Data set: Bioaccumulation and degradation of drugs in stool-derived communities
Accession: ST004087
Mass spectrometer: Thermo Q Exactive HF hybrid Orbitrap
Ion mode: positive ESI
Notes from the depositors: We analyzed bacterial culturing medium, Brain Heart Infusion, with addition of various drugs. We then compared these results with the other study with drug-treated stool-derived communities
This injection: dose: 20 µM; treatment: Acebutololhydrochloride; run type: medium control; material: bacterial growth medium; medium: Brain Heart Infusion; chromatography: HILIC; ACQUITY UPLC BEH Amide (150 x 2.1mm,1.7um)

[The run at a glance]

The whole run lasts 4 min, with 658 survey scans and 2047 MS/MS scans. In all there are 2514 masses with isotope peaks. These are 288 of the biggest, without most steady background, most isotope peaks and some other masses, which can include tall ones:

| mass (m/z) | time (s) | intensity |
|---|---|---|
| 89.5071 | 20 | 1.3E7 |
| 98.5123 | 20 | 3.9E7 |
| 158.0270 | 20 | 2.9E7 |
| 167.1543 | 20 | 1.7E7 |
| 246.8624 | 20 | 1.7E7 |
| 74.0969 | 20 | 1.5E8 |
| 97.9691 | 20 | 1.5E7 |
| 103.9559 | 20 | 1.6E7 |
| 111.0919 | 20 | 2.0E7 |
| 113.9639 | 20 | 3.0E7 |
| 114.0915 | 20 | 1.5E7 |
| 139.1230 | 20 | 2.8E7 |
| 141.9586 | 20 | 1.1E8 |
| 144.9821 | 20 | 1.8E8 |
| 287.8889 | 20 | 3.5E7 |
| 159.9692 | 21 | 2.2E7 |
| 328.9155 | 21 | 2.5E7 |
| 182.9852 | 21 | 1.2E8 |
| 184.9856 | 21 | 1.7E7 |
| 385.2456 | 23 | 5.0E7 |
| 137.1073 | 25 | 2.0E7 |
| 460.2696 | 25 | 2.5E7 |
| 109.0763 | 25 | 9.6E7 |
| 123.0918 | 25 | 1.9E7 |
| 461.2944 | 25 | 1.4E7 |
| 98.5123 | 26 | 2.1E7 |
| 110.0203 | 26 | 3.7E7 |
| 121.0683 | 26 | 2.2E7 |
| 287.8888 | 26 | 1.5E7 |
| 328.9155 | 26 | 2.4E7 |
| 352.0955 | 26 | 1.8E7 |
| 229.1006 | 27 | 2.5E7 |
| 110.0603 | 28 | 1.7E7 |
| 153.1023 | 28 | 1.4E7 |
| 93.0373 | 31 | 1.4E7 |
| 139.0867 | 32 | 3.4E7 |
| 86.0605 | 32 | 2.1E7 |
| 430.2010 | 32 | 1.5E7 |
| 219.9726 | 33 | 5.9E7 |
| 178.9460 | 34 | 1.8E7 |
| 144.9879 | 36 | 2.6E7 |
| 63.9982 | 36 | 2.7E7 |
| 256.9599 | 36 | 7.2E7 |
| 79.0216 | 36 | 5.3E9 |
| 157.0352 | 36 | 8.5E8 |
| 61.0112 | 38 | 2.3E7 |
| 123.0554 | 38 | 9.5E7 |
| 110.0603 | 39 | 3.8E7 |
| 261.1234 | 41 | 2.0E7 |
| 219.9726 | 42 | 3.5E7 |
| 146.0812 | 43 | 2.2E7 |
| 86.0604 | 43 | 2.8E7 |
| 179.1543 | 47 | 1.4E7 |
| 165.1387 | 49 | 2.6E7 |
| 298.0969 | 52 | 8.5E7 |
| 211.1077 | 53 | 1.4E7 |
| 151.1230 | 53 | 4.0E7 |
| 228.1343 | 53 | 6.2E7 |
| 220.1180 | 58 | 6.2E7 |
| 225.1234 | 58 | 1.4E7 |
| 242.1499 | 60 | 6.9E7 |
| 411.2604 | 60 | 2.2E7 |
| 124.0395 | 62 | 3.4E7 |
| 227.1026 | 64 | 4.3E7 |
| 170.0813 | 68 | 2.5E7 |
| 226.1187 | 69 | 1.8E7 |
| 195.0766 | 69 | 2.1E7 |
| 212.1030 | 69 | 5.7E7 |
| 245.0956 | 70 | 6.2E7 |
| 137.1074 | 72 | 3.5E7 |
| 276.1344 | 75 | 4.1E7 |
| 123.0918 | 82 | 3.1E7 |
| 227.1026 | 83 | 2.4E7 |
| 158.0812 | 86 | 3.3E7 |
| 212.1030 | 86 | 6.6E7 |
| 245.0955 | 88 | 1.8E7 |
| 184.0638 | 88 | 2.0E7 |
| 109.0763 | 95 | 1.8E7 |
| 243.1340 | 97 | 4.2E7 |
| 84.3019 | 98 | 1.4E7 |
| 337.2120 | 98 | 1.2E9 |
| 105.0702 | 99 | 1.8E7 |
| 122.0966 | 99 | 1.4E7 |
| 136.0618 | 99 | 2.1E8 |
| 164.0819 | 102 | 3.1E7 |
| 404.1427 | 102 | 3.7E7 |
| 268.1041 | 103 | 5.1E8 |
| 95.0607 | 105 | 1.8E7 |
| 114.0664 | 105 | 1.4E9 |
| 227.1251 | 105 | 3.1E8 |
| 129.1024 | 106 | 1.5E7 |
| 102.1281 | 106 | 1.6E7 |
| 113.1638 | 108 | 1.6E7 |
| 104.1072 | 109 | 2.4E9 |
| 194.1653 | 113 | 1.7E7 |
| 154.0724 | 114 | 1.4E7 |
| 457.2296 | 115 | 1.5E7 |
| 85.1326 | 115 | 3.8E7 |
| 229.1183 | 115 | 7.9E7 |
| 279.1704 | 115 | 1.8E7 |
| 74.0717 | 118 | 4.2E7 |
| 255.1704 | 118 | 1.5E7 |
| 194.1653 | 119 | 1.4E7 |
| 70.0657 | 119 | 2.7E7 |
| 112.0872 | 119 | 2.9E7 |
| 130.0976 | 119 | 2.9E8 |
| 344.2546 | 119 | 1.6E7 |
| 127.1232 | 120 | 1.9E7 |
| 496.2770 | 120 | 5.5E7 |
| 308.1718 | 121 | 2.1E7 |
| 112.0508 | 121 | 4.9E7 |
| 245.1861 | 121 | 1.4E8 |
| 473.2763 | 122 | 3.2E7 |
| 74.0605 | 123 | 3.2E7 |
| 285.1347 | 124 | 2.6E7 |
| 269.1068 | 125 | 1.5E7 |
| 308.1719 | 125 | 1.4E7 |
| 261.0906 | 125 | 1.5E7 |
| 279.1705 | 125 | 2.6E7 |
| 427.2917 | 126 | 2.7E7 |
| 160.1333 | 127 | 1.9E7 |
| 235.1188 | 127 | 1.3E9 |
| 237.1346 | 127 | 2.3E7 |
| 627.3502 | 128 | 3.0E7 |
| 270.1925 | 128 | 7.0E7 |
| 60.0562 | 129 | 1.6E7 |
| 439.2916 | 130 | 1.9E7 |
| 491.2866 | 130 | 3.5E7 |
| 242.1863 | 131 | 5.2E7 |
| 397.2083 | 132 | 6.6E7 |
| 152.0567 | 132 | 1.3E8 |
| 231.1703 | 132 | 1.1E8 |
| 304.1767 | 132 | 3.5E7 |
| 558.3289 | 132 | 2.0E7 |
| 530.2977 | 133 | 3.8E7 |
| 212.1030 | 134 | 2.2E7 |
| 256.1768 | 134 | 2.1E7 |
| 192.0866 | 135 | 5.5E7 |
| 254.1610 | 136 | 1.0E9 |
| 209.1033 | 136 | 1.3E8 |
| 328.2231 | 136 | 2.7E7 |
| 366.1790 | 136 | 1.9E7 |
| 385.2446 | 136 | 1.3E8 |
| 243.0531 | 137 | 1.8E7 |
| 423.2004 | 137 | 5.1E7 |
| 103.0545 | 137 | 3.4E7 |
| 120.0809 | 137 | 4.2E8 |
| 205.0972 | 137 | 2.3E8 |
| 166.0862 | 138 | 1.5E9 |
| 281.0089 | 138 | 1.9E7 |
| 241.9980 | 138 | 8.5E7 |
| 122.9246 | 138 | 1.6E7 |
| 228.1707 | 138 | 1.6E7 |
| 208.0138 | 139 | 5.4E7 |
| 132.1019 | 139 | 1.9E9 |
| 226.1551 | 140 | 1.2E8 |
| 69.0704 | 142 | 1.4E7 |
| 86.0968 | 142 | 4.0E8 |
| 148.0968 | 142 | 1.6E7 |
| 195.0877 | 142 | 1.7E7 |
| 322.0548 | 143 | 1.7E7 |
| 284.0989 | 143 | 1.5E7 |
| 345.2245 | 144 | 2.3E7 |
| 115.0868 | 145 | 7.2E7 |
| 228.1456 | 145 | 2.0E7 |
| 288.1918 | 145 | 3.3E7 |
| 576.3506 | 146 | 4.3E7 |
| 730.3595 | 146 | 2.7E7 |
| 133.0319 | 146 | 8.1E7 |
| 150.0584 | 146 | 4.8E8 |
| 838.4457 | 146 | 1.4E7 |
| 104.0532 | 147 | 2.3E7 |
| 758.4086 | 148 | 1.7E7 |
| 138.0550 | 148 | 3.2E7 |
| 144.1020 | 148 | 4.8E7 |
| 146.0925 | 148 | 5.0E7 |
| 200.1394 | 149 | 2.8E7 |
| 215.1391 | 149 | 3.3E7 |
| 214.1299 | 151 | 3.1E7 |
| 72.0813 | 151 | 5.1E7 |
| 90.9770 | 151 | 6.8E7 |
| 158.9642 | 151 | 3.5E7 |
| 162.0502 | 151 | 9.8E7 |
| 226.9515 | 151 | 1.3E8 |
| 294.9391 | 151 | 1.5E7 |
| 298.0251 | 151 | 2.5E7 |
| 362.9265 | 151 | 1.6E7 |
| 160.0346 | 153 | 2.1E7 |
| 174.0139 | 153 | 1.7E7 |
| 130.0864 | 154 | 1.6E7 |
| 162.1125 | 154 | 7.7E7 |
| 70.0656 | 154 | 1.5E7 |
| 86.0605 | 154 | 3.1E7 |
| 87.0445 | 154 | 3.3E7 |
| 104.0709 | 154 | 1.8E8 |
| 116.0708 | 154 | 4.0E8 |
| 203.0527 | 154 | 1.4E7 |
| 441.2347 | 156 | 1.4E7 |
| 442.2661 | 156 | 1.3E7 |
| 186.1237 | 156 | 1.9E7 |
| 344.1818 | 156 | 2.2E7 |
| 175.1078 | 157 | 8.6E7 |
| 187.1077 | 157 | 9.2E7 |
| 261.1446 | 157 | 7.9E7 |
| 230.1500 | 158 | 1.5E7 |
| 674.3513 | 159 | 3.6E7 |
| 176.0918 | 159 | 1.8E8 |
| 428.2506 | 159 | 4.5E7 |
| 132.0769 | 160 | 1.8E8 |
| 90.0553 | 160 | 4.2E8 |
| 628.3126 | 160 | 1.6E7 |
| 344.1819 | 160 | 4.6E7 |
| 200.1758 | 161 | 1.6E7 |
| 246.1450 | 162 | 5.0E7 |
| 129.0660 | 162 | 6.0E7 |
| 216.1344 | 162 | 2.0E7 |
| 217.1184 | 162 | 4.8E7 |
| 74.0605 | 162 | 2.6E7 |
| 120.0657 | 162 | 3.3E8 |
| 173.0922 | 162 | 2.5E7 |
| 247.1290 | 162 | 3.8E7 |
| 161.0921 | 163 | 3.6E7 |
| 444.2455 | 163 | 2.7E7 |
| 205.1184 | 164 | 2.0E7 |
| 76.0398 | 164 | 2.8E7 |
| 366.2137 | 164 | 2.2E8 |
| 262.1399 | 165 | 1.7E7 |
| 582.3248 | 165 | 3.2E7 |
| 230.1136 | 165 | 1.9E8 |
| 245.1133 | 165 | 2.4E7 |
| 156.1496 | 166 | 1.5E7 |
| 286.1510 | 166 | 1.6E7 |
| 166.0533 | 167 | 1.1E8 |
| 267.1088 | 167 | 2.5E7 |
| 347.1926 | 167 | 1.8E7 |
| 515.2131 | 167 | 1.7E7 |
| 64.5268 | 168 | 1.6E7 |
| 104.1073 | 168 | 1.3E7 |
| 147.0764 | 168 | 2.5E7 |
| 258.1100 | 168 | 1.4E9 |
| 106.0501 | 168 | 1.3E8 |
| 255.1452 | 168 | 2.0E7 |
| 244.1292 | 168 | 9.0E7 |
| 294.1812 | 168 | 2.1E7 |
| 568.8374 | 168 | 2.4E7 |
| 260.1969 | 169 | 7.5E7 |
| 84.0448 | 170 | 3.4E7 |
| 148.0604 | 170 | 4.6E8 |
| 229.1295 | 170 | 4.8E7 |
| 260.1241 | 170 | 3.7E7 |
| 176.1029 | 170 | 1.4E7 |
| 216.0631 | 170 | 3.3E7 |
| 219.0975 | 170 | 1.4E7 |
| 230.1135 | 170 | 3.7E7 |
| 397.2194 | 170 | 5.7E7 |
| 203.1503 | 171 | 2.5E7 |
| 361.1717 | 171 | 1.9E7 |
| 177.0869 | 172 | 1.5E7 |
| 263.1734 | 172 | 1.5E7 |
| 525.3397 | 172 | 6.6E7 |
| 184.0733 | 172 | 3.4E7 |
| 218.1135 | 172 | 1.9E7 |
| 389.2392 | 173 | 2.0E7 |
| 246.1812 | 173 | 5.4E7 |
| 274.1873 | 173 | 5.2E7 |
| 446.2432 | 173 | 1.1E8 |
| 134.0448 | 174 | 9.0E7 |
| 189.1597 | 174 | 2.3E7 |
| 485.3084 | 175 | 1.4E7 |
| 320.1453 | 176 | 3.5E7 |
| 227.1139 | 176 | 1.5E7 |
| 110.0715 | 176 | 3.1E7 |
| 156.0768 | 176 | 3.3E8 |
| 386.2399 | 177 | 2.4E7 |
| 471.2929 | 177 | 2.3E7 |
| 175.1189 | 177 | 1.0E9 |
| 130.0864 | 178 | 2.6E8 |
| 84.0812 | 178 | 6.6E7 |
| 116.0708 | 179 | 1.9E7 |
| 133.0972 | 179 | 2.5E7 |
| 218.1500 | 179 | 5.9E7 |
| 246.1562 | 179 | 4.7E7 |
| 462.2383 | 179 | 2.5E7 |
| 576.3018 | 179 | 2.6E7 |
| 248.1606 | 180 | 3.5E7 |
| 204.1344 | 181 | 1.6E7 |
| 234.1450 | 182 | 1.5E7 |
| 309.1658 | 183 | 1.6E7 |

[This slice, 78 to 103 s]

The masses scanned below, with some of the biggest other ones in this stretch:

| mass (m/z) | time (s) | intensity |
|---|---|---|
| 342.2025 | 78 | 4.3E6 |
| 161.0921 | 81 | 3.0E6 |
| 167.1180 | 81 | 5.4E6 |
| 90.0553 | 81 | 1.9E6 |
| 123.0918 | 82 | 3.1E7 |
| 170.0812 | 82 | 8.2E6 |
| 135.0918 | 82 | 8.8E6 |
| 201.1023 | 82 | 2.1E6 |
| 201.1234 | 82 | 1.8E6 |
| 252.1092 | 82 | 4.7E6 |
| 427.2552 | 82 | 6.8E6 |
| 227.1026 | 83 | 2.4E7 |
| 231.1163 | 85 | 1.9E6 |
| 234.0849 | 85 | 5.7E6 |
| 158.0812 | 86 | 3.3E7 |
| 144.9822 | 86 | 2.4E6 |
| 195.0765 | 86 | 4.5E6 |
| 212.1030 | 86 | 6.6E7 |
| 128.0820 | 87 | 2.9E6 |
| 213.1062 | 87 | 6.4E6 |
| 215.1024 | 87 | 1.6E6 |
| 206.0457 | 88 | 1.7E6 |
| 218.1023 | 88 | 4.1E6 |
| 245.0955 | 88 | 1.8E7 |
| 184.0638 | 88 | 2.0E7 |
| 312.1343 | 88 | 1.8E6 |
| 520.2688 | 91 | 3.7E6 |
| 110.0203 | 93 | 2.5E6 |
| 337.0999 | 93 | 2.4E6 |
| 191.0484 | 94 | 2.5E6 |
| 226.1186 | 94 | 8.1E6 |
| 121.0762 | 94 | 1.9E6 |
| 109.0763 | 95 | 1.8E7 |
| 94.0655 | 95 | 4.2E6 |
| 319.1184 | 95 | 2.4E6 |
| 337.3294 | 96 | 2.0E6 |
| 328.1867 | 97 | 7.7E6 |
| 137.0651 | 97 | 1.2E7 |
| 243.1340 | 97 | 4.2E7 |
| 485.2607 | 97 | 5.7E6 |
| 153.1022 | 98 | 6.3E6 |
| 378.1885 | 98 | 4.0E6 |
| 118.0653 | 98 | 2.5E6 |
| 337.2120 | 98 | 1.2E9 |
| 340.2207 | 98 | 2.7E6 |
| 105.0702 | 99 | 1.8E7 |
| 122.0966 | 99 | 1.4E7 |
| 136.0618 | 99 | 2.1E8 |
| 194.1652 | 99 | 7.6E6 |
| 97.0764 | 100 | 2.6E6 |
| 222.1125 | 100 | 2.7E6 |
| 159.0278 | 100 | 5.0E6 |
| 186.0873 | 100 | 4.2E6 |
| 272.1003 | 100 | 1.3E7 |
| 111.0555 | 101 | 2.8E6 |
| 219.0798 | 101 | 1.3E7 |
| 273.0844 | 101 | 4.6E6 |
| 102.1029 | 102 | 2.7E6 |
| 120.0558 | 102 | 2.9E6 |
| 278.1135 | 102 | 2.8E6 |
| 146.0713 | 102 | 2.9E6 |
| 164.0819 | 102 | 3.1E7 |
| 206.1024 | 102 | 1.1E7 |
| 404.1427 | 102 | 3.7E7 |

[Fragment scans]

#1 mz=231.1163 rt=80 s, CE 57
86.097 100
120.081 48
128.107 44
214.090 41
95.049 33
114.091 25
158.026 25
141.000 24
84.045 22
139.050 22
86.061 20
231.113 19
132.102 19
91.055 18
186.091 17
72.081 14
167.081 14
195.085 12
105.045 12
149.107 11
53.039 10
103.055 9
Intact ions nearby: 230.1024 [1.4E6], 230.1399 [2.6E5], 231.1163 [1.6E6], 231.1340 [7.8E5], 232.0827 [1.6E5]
Tentative composition C10H19N2O2S+. (p = 0.89).
Peak formulas, by exact mass: 53.039 C4H5+ (loss of C6H14N2O2S) | 72.081 C4H10N+ (loss of C6H9NO2S) | 84.045 C4H6NO+ (loss of C6H13NOS) | 86.061 C4H8NO+ (loss of C6H11NOS) | 86.097 C5H12N+ (loss of C5H7NO2S) | 91.055 C7H7+ | 95.049 C6H7O+ (loss of C4H12N2OS) | 103.055 C8H7+ | 105.045 C6H5N2+ | 114.091 C6H12NO+ (loss of C4H7NOS) | 120.081 C8H10N+ | 128.107 C7H14NO+ (loss of C3H5NOS) | 132.102 C6H14NO2+ (loss of C4H5NS) | 139.050 C6H7N2O2+ | 149.107 C9H13N2+ | 158.026 C6H8NO2S+ (loss of C4H11N) | 167.081 C8H11N2O2+ | 214.090 C10H16NO2S+ (loss of NH3)

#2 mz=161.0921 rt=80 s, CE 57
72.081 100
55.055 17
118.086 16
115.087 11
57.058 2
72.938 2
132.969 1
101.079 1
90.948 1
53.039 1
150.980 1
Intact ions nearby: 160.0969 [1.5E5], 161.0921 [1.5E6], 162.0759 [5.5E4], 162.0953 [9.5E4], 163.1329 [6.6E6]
Likely N-carbamoyl-valine, CC(C)C(NC(N)=O)C(=O)O (C6H12N2O3, [M+H]+). (p = 0.80). Class: Carboxylic acids and derivatives.
Peak formulas, by exact mass: 55.055 C4H7+ (loss of C2H6N2O3) | 72.081 C4H10N+ valine immonium | 115.087 C5H11N2O+ (loss of CH2O2) | 118.086 C5H12NO2+ (loss of HNCO)
Structure candidates for C6H12N2O3 [M+H]+, most likely first: N-carbamoyl-valine, CC(C)C(NC(N)=O)C(=O)O, p=80% | none of these, p=20%

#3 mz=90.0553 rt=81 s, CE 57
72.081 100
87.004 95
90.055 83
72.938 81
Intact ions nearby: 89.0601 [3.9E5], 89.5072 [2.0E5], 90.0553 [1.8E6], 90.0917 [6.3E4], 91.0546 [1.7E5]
Tentative composition C3H8NO2+. Some main peaks are unassigned, so the spectrum may be mixed.

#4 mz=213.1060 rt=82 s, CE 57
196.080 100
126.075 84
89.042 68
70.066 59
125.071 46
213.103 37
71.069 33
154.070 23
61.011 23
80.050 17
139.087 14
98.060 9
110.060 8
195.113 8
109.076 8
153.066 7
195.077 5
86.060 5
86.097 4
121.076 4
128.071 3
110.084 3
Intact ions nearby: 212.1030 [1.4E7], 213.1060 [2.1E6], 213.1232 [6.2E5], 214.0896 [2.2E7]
Composition C9H14N3O3+; not identified further. The selected precursor is its M+1 isotope peak.

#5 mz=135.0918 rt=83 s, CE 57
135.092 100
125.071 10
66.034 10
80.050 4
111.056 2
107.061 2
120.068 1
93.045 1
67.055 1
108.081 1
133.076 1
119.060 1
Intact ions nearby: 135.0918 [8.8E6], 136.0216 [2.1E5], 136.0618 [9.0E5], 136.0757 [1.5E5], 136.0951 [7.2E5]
Composition C8H11N2+; not identified further. Possibly formed in the source. (p = 0.98).
Peak formulas, by exact mass: 66.034 C4H4N+ (loss of C4H7N) | 67.055 C5H7+ (loss of C3H4N2) | 80.050 C5H6N+ (loss of C3H5N) | 93.045 C5H5N2+ (loss of C3H6) | 107.061 C6H7N2+ (loss of C2H4) | 108.081 C7H10N+ (loss of HCN) | 119.060 C7H7N2+ (loss of CH4) | 120.068 C7H8N2+• | 135.092 precursor

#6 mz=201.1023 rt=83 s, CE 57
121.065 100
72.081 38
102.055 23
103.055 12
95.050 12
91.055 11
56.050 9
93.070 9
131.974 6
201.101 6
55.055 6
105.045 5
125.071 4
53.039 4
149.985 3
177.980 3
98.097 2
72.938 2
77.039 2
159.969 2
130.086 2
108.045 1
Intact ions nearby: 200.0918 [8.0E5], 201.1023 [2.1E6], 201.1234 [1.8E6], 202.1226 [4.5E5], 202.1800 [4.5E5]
Tentative composition C12H13N2O+. (p = 0.66) The spectrum may be mixed.
Peak formulas, by exact mass: 55.055 C4H7+ (loss of C8H6N2O) | 56.050 C3H6N+ (loss of C9H7NO) | 91.055 C7H7+ (loss of C5H6N2O) | 93.070 C7H9+ (loss of C5H4N2O) | 95.050 C6H7O+ (loss of C6H6N2) | 103.055 C8H7+ (loss of C4H6N2O) | 105.045 C6H5N2+ (loss of C6H8O) | 121.065 C8H9O+ (loss of C4H4N2) | 201.101 precursor

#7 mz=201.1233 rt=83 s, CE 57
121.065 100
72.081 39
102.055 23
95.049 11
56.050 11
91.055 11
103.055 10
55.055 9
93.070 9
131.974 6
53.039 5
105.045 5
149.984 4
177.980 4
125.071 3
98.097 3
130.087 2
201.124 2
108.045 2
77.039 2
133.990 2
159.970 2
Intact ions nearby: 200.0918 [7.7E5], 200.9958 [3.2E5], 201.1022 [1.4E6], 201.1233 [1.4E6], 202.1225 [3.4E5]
Tentatively 1-(2-amino-3-methylbutanoyl)azetidine-2-carboxylic acid, CC(C)C(N)C(=O)N1CCC1C(=O)O or a related isomer (C9H16N2O3, [M+H]+). (p = 0.54) The spectrum may be mixed.
Peak formulas, by exact mass: 53.039 C4H5+ (loss of C5H12N2O3) | 55.055 C4H7+ (loss of C5H10N2O3) | 56.050 C3H6N+ (loss of C6H11NO3) | 72.081 C4H10N+ (loss of C5H7NO3) | 91.055 C7H7+ | 93.070 C7H9+ (loss of C2H8N2O3) | 95.049 C6H7O+ (loss of C3H10N2O2) | 102.055 C4H8NO2+ (loss of C5H9NO) | 103.055 C8H7+ | 105.045 C6H5N2+ | 121.065 C8H9O+ | 201.124 precursor

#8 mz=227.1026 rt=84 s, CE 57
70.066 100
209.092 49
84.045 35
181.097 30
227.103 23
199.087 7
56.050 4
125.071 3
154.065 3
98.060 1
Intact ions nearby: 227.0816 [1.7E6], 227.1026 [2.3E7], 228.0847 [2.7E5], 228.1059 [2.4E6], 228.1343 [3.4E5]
Tentatively Cyclo(Pro-Glu), O=C(O)CCC1NC(=O)C2CCCN2C1=O or a related isomer (C10H14N2O4, [M+H]+). (p = 0.59). Class: Carboxylic acids and derivatives.
Peak formulas, by exact mass: 70.066 C4H8N+ (loss of C6H7NO4) | 84.045 C4H6NO+ (loss of C6H9NO3) | 181.097 C9H13N2O2+ (loss of CH2O2) | 209.092 C10H13N2O3+ (loss of H2O) | 227.103 precursor

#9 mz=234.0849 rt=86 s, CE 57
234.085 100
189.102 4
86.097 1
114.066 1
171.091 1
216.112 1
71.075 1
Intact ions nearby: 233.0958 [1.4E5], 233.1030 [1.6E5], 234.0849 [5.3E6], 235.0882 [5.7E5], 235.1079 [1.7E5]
Composition C9H13N3NaO3+; not identified further. Another ion of the same compound would help confirm this.

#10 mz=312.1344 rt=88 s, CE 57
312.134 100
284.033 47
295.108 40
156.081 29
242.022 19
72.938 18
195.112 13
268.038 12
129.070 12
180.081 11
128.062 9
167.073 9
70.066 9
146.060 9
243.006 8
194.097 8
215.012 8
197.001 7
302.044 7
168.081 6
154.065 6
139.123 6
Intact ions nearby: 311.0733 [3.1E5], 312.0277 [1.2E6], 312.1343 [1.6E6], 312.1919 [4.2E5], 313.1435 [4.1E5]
Tentative composition C17H18N3O3+. The call may need more than this one scan. The spectrum may be mixed.

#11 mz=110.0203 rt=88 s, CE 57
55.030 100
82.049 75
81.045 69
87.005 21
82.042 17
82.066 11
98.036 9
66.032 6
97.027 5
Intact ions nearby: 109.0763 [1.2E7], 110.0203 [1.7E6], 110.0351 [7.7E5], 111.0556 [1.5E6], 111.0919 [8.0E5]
Likely inorganic or metal-containing ion. This scan alone may not settle the call. (p = 0.90) The spectrum may be mixed.

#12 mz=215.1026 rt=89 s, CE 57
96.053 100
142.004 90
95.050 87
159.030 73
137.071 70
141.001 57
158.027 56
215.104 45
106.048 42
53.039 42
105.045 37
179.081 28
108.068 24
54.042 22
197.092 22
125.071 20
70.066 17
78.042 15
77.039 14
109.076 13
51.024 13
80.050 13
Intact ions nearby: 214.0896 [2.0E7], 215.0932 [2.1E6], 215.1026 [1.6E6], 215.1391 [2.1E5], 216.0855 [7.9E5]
Ion C9H15N2O4+, likely [M+H]+ of C9H14N2O4; structure open. The spectrum may be mixed.

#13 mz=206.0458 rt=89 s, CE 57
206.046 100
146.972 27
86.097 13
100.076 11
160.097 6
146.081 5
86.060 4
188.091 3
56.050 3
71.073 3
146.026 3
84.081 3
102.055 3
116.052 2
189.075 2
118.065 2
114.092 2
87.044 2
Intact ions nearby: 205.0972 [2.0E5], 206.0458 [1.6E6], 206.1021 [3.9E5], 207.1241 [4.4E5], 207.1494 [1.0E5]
Likely choline sulfate, C[N+](C)(C)CCOS(=O)(=O)[O-] (C5H13NO4S, [M+Na]+). (p = 0.71). Class: Organic sulfuric acids and derivatives.
Peak formulas, by exact mass: 56.050 C3H6N+ | 84.081 C5H10N+ | 86.060 C4H8NO+ | 86.097 C5H12N+ (loss of HNaO4S) | 87.044 C4H7O2+ | 100.076 C5H10NO+ | 102.055 C4H8NO2+ | 146.972 C2H4NaO4S+ (loss of C3H9N) | 206.046 precursor
Structure candidates for C5H13NO4S [M+Na]+, most likely first: choline sulfate, C[N+](C)(C)CCOS(=O)(=O)[O-], p=71% | none of these, p=29%

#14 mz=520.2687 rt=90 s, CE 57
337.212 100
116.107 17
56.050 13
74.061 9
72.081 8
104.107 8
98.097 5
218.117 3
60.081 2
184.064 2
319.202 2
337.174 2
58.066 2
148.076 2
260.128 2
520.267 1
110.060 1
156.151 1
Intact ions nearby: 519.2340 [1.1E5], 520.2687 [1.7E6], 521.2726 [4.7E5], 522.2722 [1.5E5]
Low-mass fragments fit 116.107 C6H14NO+, 104.107 C5H14NO+, 98.097 C6H12N+, 74.061 C3H8NO+, 72.081 C4H10N+, 56.050 C3H6N+. Ranked ion formulas (unconfirmed): C23H42N3O8S+ 0.16. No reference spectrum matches.

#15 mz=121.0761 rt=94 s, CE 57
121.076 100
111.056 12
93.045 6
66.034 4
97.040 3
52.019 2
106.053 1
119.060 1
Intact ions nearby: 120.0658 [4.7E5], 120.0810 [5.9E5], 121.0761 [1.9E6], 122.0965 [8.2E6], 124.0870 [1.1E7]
Tentative composition C7H9N2+.

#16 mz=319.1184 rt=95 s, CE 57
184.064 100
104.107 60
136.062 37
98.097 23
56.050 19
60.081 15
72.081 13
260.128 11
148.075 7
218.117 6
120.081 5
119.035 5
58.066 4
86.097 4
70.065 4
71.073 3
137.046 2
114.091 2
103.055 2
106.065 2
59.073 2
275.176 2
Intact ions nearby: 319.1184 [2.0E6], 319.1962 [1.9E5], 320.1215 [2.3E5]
Low-mass fragments fit 136.062 C5H6N5+, 104.107 C5H14NO+, 98.097 C6H12N+, 72.081 C4H10N+, 60.081 C3H10N+, 56.050 C3H6N+. Formula: undetermined. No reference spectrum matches.

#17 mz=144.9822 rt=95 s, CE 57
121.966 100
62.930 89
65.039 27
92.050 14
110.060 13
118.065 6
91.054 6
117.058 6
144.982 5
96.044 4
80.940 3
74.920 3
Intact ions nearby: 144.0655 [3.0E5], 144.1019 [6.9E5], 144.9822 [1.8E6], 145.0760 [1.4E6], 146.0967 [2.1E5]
Likely inorganic or metal-containing ion. This scan alone may not settle the call. (p = 0.78)

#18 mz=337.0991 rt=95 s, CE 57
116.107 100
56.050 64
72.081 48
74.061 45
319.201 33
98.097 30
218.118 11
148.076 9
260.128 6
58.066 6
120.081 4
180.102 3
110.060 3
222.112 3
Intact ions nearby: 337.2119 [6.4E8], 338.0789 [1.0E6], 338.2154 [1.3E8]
Ranked ion formulas (unconfirmed): C10H17N4O9+ 0.88. The first would be C10H16N4O9 as [M+H]+. Under C10H17N4O9+: fragments: 148.076 C9H10NO+, 116.107 C6H14NO+, 98.097 C6H12N+, 74.061 C3H8NO+, 72.081 C4H10N+, 58.066 C3H8N+, 56.050 C3H6N+. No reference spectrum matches. The spectrum may be mixed.

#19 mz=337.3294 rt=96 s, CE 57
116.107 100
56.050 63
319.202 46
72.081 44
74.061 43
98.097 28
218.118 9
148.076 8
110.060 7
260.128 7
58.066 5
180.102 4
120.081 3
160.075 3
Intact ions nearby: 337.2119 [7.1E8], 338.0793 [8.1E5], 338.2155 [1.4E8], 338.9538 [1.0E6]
Low-mass fragments fit 116.107 C6H14NO+, 110.060 C6H8NO+, 98.097 C6H12N+, 74.061 C3H8NO+, 72.081 C4H10N+, 58.066 C3H8N+, 56.050 C3H6N+. Formula: undetermined. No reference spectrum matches. The spectrum may be mixed.

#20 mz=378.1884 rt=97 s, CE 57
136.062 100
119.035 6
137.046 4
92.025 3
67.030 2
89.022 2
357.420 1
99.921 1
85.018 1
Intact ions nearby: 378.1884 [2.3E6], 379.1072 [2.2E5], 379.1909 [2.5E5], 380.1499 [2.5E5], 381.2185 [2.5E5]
Tentative composition C18H29NNaO6+. Another ion of the same compound would help confirm this.

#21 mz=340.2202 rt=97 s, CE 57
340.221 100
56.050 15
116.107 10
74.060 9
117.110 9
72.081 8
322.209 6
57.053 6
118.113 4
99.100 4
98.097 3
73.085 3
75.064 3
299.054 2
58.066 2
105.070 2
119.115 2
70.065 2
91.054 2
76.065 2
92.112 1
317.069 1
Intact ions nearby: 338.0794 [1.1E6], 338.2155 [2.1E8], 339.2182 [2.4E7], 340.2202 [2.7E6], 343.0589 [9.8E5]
Mass differences fit H2O to 322.209. Low-mass fragments fit 116.107 C6H14NO+, 105.070 C8H9+, 98.097 C6H12N+, 91.054 C7H7+, 74.060 C3H8NO+, 72.081 C4H10N+, 70.065 C4H8N+, 58.066 C3H8N+, 56.050 C3H6N+. Formula: undetermined. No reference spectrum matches.

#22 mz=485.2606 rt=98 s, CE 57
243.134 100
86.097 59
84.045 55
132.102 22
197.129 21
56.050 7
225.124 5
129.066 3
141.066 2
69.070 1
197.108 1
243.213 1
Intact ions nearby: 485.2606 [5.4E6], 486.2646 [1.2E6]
Tentative composition C22H37N4O8+. (p = 0.90).
Peak formulas, by exact mass: 56.050 C3H6N+ | 84.045 C4H6NO+ | 86.097 C5H12N+ | 132.102 C6H14NO2+ | 197.129 C10H17N2O2+ | 225.124 C11H17N2O3+ | 243.134 C11H19N2O4+

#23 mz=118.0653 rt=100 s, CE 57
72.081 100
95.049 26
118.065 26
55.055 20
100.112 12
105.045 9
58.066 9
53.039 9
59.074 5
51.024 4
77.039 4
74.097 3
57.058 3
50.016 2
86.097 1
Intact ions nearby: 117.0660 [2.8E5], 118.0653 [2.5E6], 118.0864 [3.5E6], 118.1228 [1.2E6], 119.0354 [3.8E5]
Composition C8H8N+; not identified further. Possibly formed in the source. Some main peaks are unassigned, so the spectrum may be mixed. The spectrum may be mixed.

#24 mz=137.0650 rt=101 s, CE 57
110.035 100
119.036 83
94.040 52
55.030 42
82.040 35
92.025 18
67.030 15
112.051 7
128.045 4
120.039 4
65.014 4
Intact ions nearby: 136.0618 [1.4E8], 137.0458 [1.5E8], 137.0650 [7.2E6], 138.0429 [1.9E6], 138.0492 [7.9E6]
Composition C5H6N5+; not identified further. (p = 0.95) Class: Imidazopyrimidines. The selected precursor is its M+1 isotope peak. The spectrum may be mixed.

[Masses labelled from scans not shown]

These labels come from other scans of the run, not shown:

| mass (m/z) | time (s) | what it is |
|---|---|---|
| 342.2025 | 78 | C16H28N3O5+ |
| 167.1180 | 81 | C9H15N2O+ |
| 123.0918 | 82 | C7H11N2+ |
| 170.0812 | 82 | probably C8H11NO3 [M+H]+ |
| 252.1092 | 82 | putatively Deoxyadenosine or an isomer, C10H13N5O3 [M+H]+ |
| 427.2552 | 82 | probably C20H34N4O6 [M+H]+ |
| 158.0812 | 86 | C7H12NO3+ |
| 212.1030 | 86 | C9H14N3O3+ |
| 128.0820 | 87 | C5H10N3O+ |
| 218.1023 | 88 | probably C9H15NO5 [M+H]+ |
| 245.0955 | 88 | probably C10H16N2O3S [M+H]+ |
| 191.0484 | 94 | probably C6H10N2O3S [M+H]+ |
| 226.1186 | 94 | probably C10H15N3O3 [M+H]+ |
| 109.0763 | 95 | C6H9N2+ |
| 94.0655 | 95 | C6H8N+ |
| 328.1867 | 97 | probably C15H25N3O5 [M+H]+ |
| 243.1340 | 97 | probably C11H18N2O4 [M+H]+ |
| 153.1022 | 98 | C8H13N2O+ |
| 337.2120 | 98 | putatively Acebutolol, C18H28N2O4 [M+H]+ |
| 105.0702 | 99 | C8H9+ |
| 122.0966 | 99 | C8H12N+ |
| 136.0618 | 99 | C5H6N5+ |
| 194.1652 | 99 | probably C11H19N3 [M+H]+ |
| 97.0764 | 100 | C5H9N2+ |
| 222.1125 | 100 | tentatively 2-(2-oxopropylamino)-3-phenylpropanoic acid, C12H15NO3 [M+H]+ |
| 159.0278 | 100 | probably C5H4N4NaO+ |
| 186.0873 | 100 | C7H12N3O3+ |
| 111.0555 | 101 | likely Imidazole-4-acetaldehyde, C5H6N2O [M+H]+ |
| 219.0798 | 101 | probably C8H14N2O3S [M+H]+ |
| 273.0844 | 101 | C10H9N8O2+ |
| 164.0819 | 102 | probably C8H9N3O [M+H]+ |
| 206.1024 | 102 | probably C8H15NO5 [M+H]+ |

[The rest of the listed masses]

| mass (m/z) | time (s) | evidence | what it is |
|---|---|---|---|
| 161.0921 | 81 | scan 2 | likely N-carbamoyl-valine, C6H12N2O3 [M+H]+ |
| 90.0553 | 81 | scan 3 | tentatively C3H8NO2+ (the spectrum may be mixed) |
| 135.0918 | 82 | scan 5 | C8H11N2+ |
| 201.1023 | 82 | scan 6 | tentatively C12H13N2O+ (the spectrum may be mixed) |
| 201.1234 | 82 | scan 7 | tentatively 1-(2-amino-3-methylbutanoyl)azetidine-2-carboxylic acid or an isomer, C9H16N2O3 [M+H]+ (the spectrum may be mixed) |
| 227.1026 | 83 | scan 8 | tentatively Cyclo(Pro-Glu) or an isomer, C10H14N2O4 [M+H]+ |
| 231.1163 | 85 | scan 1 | tentatively C10H19N2O2S+ |
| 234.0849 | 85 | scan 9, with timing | probably [M+Na]+ of the molecule that gives 212.1030 (C9H13N3O3) |
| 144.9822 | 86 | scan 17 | probably an inorganic or metal-containing ion |
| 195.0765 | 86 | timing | probably [M+H-NH3]+ of the molecule that gives 212.1030 (C9H13N3O3) |
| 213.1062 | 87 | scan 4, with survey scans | probably an isotope peak of 212.1030 |
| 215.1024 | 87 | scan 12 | probably C9H14N2O4 [M+H]+ (the spectrum may be mixed) |
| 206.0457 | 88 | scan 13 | likely choline sulfate, C5H13NO4S [M+Na]+ |
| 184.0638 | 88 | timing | probably [M+H]+ of the molecule that gives 206.0457 (likely choline sulfate) |
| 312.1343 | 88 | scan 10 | tentatively C17H18N3O3+ (the spectrum may be mixed) |
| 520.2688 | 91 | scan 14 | not assigned |
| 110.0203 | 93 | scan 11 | probably an inorganic or metal-containing ion |
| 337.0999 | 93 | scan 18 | not assigned |
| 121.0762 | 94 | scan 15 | tentatively C7H9N2+ |
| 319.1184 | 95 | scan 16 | not assigned |
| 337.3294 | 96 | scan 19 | not assigned |
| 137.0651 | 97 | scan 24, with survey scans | probably an isotope peak of 136.0618 |
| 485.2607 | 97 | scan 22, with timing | probably [2M+H]+ of the molecule that gives 243.1340 (C11H18N2O4) |
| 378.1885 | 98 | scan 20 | tentatively C18H29NNaO6+ |
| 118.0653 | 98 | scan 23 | probably C8H8N+ (the spectrum may be mixed) |
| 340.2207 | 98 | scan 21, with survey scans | probably an isotope peak of 337.2120 |
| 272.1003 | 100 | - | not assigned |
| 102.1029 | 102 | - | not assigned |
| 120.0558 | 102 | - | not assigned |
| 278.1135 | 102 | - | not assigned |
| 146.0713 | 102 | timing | probably [M+H-H2O]+ of the molecule that gives 164.0819 (C8H9N3O) |
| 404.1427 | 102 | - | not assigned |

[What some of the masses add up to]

- At 86 s, 3 masses probably come from one molecule, C9H13N3O3: 212.1030 [M+H]+, 234.0849 [M+Na]+ and 195.0765 [M+H-NH3]+.
- At 88 s, 2 masses probably come from one molecule, likely choline sulfate (C5H13NO4S): 206.0457 [M+Na]+ and 184.0638 [M+H]+.
- At 97 s, 2 masses probably come from one molecule, C11H18N2O4: 243.1340 [M+H]+ and 485.2607 [2M+H]+.
- At 102 s, 2 masses probably come from one molecule, C8H9N3O: 164.0819 [M+H]+ and 146.0713 [M+H-H2O]+.